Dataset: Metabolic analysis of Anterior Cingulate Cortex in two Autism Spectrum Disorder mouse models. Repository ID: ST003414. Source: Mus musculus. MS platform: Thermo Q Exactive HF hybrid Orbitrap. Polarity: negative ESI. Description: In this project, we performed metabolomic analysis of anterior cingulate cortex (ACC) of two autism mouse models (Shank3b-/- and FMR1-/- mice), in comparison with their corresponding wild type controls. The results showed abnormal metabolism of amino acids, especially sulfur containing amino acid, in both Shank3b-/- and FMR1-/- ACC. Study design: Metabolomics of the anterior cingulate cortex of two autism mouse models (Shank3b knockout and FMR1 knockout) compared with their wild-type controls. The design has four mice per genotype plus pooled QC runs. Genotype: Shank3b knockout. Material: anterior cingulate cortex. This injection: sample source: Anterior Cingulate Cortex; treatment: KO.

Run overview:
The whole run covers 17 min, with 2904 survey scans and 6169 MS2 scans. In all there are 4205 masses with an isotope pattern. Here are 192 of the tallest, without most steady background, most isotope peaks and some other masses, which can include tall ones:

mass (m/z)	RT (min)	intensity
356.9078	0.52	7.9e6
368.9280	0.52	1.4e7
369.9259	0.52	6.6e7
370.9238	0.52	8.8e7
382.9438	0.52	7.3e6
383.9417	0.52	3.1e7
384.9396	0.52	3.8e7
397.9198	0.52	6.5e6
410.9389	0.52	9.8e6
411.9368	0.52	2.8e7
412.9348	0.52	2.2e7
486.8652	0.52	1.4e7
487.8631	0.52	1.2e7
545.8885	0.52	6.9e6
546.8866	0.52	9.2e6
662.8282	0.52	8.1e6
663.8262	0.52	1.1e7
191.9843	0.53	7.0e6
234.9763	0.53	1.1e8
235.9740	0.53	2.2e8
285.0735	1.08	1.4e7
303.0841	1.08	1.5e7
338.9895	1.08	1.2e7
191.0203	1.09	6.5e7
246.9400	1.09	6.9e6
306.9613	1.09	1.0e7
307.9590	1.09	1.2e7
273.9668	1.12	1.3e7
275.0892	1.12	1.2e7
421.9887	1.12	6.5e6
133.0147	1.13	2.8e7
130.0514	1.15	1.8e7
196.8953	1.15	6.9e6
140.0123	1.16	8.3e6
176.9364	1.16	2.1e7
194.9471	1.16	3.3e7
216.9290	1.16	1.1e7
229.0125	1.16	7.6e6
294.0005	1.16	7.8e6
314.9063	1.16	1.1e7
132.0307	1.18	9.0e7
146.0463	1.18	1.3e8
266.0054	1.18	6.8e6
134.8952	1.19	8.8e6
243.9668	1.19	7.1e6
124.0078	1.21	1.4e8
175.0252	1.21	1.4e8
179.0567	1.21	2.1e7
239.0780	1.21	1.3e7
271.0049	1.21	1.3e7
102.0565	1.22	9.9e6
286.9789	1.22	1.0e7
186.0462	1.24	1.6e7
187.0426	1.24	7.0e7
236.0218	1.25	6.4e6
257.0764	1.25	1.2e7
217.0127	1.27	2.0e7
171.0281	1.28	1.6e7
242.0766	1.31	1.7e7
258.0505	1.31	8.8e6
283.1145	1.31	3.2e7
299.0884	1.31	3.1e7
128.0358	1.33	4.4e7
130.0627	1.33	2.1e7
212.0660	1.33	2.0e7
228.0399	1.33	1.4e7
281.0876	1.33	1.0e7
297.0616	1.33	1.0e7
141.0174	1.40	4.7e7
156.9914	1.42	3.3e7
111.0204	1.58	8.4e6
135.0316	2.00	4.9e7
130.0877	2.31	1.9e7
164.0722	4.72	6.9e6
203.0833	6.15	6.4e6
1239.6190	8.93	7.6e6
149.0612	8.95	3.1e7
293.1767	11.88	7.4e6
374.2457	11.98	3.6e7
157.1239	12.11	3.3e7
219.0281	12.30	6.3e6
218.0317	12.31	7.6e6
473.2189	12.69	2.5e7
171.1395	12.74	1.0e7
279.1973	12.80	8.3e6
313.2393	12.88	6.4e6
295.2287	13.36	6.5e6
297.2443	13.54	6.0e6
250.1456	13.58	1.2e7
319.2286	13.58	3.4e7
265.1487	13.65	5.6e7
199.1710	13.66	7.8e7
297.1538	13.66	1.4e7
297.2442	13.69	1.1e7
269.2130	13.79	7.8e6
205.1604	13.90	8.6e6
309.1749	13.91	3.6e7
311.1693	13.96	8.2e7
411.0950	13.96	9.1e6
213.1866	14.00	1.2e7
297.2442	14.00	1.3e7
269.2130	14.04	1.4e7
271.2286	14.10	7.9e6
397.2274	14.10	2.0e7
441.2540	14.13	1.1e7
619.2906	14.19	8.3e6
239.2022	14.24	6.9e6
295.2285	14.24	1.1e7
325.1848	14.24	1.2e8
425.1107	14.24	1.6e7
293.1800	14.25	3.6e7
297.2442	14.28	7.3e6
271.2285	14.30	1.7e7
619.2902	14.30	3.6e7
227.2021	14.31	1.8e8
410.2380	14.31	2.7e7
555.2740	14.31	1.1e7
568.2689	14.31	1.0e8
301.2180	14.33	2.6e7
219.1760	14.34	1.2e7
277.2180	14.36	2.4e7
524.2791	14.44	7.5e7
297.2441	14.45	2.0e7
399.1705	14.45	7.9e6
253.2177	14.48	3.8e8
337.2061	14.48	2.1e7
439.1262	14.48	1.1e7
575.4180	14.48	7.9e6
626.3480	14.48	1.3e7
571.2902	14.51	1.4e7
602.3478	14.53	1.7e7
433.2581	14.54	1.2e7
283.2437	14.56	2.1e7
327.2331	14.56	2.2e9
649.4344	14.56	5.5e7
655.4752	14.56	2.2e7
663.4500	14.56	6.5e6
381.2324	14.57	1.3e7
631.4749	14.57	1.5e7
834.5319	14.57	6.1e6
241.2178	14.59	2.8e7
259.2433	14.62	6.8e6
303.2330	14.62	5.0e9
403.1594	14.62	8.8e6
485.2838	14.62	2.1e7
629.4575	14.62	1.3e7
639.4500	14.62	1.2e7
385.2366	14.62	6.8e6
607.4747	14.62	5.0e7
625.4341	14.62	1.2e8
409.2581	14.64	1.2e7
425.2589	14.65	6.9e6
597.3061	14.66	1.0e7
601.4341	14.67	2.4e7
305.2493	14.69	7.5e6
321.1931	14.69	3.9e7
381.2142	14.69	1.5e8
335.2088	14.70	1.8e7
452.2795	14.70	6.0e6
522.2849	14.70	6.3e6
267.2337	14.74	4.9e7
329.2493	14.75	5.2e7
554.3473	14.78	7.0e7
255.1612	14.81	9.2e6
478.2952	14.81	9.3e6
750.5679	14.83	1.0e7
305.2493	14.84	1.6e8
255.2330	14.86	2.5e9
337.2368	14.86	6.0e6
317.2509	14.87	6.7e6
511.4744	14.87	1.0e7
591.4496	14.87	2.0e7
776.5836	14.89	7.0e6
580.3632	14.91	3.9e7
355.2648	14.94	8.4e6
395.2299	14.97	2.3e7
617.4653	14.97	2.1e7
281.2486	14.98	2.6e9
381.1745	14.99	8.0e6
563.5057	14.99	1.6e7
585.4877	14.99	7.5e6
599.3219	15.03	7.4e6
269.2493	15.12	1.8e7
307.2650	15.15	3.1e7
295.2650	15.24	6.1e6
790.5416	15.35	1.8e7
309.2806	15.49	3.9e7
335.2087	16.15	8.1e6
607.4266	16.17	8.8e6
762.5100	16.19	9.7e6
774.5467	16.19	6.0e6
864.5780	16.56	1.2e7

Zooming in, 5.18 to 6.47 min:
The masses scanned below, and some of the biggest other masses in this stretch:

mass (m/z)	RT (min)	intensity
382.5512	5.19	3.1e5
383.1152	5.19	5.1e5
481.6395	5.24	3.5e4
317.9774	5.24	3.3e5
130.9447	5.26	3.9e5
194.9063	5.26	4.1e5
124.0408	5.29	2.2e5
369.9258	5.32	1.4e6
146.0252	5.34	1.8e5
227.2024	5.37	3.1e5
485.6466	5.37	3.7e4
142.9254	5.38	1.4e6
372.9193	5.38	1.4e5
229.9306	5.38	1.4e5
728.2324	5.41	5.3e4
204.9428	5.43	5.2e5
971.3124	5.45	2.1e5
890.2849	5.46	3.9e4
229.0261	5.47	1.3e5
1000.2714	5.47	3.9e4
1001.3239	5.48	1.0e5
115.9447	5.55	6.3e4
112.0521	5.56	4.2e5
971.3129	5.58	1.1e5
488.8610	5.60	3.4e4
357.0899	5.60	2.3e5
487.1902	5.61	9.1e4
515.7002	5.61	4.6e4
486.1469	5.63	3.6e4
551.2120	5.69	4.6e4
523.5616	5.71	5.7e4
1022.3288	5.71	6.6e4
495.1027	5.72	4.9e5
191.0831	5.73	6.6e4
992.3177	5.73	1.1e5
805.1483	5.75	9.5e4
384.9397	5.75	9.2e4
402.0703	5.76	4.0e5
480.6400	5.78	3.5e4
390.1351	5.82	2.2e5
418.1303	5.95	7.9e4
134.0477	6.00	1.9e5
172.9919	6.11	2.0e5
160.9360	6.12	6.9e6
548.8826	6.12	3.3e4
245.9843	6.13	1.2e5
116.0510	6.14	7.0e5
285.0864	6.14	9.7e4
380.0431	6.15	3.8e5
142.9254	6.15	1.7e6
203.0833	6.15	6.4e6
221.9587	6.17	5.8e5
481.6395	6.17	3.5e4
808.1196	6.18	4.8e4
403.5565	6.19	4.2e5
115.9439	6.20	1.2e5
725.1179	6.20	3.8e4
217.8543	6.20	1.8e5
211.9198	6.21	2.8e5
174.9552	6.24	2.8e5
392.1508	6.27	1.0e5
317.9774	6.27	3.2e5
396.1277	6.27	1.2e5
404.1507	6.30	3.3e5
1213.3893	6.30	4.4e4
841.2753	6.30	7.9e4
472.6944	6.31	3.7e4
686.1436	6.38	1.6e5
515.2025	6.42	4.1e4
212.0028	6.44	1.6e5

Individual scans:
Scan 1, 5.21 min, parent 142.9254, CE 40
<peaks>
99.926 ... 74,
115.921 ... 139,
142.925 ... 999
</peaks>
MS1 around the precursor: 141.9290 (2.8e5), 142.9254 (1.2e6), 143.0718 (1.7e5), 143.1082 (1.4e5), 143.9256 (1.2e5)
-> Ion formula probably C3BrN2-.

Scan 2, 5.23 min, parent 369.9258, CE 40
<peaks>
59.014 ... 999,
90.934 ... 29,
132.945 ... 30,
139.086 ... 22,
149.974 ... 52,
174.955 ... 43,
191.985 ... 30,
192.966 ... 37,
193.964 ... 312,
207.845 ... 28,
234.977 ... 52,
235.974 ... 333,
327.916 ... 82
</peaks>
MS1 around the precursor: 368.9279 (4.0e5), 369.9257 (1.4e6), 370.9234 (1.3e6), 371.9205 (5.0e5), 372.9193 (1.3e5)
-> Reads as inorganic or metal-containing ion.

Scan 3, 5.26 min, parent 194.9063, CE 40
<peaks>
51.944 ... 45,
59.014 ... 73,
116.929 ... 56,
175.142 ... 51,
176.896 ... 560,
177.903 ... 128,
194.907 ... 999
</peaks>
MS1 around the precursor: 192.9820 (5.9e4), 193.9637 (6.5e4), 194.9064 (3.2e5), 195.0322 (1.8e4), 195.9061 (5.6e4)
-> Reads as inorganic or metal-containing ion.

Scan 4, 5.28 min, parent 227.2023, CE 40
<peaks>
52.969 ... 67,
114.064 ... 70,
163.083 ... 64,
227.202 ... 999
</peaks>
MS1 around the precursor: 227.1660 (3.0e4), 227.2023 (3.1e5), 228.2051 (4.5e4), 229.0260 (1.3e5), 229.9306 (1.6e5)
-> Composition C14H27O2-; not identified further.

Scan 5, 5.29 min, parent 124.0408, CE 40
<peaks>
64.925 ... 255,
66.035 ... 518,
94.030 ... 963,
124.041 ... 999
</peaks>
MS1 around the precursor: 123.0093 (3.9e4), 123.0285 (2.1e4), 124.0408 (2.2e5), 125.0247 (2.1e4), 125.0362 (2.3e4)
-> C6H6NO2-; most likely C6H7NO2 as [M-H]-. No structure assigned.
Chance of each structure for C6H7NO2 [M-H]-: 10% 5-(hydroxymethyl)-1H-pyrrole-2-carbaldehyde, O=Cc1ccc(CO)[nH]1 | 6% 2-hydroxy-1-(1H-pyrrol-2-yl)ethanone, O=C(CO)c1ccc[nH]1 (in silico) | 4% 6-(hydroxymethyl)pyridin-3-ol, OCc1ccc(O)cn1 | 80% not listed
Annotated peaks: 124.041 = C6H6NO2- precursor | 94.030 = C5H4NO- | 66.035 = C4H4N-

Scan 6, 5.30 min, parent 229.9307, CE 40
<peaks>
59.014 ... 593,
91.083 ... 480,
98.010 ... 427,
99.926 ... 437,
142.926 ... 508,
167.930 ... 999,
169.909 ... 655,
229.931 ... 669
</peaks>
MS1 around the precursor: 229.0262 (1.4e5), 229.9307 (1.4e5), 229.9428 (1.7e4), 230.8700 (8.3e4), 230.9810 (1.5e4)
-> Reads as inorganic or metal-containing ion. A better scan would help confirm this.

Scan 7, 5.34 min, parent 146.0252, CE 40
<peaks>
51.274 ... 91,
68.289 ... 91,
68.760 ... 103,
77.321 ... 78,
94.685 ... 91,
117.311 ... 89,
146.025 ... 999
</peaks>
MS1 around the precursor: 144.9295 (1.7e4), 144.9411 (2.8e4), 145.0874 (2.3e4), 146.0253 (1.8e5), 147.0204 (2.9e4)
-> Ion formula probably C8H4NO2-. A better scan would help confirm this.

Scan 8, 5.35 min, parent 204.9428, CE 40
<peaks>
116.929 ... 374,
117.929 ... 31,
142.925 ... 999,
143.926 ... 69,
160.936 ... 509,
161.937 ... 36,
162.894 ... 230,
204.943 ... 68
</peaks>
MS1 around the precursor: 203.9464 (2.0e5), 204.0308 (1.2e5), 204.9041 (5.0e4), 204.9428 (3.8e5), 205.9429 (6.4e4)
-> Reads as inorganic or metal-containing ion.

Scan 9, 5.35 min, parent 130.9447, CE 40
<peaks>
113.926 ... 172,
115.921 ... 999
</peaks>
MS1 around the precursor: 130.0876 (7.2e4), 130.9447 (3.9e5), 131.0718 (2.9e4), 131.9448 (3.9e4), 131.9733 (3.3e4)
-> Reads as inorganic or metal-containing ion.

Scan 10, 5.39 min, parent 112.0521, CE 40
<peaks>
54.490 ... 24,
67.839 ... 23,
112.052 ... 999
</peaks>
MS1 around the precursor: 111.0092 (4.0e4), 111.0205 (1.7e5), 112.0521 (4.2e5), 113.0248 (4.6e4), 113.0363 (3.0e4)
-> Ion formula probably C4H6N3O-. A better scan would help confirm this.

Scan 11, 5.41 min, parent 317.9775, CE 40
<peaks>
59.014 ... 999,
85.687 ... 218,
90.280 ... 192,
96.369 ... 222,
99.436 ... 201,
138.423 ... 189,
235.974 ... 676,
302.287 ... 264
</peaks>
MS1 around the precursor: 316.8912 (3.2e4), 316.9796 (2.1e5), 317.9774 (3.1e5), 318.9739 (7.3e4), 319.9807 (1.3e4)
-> Reads as salt cluster ion (C6H11NO8PNaK-). A better scan would help confirm this.

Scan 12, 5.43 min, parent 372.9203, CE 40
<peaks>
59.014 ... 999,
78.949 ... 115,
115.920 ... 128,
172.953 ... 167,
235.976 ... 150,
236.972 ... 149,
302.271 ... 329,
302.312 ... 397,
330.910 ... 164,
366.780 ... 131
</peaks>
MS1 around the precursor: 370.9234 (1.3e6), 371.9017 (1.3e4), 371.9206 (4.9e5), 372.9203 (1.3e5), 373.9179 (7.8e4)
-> Precursor loses C2H2O to 330.910.

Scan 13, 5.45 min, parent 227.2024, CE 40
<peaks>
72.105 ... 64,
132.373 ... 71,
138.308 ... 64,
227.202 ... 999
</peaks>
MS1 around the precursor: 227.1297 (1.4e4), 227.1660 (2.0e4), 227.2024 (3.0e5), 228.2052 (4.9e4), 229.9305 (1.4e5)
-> Ion formula probably C14H27O2-. A better scan would help confirm this.

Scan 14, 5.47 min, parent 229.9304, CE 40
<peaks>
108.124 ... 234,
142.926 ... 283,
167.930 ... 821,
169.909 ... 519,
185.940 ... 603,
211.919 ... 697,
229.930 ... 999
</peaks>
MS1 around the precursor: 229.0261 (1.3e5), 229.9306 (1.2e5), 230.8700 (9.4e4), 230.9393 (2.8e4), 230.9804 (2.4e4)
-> Reads as inorganic or metal-containing ion.

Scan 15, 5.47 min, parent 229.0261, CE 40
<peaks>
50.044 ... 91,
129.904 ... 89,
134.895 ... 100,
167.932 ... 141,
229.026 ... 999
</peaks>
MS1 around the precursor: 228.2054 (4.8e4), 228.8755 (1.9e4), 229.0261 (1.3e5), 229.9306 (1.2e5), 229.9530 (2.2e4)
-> Reads as inorganic or metal-containing ion.

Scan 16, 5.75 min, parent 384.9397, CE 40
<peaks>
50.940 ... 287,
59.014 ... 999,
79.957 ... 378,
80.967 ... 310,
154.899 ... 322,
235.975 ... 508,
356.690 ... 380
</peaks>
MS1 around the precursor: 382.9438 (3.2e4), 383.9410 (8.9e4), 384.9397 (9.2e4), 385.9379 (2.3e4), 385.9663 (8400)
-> Reads as inorganic or metal-containing ion.

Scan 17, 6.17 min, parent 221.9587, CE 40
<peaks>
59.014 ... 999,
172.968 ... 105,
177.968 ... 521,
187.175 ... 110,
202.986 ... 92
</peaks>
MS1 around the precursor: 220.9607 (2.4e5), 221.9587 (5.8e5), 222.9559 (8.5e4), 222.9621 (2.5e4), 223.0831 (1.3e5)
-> Precursor loses CO2 to 177.968.

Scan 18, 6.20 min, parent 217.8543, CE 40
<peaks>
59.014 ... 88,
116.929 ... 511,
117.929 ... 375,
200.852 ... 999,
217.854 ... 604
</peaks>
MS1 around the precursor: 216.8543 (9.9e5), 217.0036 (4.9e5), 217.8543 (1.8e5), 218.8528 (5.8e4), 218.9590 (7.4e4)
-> Reads as inorganic or metal-containing ion.

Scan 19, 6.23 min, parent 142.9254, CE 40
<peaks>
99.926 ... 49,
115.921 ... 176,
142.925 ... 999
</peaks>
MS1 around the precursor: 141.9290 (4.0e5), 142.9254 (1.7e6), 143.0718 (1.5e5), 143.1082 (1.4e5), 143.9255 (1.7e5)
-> Ion formula probably C3BrN2-.

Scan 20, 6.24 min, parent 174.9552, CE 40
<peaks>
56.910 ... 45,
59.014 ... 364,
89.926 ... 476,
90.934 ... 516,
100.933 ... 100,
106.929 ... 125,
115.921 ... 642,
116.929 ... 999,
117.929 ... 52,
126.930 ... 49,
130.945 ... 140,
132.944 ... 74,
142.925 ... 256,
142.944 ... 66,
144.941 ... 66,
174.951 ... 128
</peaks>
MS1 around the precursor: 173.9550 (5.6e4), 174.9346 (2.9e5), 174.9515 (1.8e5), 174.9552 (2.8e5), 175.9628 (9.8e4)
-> Reads as inorganic or metal-containing ion. The spectrum may be mixed.

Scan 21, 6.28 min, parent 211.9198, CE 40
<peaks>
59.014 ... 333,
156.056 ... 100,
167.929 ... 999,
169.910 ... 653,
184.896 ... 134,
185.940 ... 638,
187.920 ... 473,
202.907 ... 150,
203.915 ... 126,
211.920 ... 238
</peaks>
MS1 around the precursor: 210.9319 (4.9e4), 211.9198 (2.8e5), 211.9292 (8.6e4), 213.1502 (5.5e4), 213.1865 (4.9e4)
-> Reads as inorganic or metal-containing ion.

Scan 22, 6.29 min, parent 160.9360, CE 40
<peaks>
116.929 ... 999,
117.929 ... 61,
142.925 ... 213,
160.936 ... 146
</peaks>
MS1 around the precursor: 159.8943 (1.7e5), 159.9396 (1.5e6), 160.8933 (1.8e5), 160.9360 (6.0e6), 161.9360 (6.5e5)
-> Reads as inorganic or metal-containing ion.

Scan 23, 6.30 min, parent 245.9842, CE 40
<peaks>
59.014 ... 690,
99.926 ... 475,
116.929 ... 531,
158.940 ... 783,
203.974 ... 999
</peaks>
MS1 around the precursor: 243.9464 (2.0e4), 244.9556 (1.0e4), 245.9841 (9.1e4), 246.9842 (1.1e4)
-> Reads as inorganic or metal-containing ion.

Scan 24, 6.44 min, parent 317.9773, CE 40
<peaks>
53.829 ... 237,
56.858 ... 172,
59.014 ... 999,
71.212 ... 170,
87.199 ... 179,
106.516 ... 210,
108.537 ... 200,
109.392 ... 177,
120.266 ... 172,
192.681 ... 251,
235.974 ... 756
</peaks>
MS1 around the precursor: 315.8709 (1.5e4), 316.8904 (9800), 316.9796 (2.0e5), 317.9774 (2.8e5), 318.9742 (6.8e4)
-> Reads as salt cluster ion (C6H11NO8PNaK-).

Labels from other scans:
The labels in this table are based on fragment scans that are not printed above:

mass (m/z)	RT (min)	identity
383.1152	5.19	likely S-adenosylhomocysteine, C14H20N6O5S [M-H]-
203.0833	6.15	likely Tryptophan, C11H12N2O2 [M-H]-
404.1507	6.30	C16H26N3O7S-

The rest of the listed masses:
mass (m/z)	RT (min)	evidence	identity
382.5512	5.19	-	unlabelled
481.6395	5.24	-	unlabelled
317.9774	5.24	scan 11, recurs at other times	probably a salt cluster ion (perhaps background, or a peak's tail)
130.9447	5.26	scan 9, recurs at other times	probably an inorganic or metal-containing ion (perhaps background, or a peak's tail)
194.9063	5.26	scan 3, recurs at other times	probably an inorganic or metal-containing ion (perhaps background, or a peak's tail)
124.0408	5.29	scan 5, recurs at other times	probably C6H7NO2 [M-H]- (perhaps background, or a peak's tail)
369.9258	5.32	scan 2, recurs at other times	probably an inorganic or metal-containing ion (perhaps background, or a peak's tail)
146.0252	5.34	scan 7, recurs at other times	tentatively C8H4NO2- (perhaps background, or a peak's tail)
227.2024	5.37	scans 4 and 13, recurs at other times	probably C14H27O2- (perhaps background, or a peak's tail)
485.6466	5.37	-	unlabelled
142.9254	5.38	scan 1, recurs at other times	tentatively C3BrN2- (perhaps background, or a peak's tail)
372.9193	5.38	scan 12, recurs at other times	unlabelled (perhaps background, or a peak's tail)
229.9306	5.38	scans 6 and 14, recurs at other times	probably an inorganic or metal-containing ion (perhaps background, or a peak's tail)
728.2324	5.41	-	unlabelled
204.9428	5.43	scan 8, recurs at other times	probably an inorganic or metal-containing ion (perhaps background, or a peak's tail)
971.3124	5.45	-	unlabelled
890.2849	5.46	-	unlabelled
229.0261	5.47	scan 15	probably an inorganic or metal-containing ion
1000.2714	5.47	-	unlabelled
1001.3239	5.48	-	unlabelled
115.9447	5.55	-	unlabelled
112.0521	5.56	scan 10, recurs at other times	tentatively C4H6N3O- (perhaps background, or a peak's tail)
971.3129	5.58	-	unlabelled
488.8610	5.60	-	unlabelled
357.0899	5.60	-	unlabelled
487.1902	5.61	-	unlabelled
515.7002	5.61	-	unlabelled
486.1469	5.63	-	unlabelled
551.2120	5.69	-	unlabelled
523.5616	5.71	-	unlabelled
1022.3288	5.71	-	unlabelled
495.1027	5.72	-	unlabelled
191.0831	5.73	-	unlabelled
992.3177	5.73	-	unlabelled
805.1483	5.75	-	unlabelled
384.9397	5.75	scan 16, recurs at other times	probably an inorganic or metal-containing ion (perhaps background, or a peak's tail)
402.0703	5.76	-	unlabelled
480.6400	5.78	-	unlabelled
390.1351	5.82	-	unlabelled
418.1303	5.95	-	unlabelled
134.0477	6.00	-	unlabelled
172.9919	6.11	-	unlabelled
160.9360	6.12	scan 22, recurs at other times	probably an inorganic or metal-containing ion (perhaps background, or a peak's tail)
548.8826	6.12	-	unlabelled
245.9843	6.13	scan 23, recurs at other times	probably an inorganic or metal-containing ion (perhaps background, or a peak's tail)
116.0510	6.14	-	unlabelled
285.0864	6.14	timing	probably [M-H+CH3COONa]- of the molecule that gives 203.0833 (likely Tryptophan)
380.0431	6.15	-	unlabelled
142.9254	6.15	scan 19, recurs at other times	tentatively C3BrN2- (perhaps background, or a peak's tail)
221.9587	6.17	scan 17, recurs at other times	unlabelled (perhaps background, or a peak's tail)
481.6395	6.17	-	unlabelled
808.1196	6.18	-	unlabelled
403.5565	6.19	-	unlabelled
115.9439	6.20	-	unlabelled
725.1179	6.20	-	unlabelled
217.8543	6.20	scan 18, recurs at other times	probably an inorganic or metal-containing ion (perhaps background, or a peak's tail)
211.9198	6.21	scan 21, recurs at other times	probably an inorganic or metal-containing ion (perhaps background, or a peak's tail)
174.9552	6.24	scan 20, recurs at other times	probably an inorganic or metal-containing ion (perhaps background, or a peak's tail)
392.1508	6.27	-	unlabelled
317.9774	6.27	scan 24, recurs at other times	probably a salt cluster ion (perhaps background, or a peak's tail)
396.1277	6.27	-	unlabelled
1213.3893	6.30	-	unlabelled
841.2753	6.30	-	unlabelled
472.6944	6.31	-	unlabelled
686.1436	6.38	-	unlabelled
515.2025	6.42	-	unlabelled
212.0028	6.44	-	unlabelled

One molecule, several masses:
- At 6.15 min, 2 masses probably come from one molecule, likely Tryptophan (C11H12N2O2): 203.0833 [M-H]- and 285.0864 [M-H+CH3COONa]-.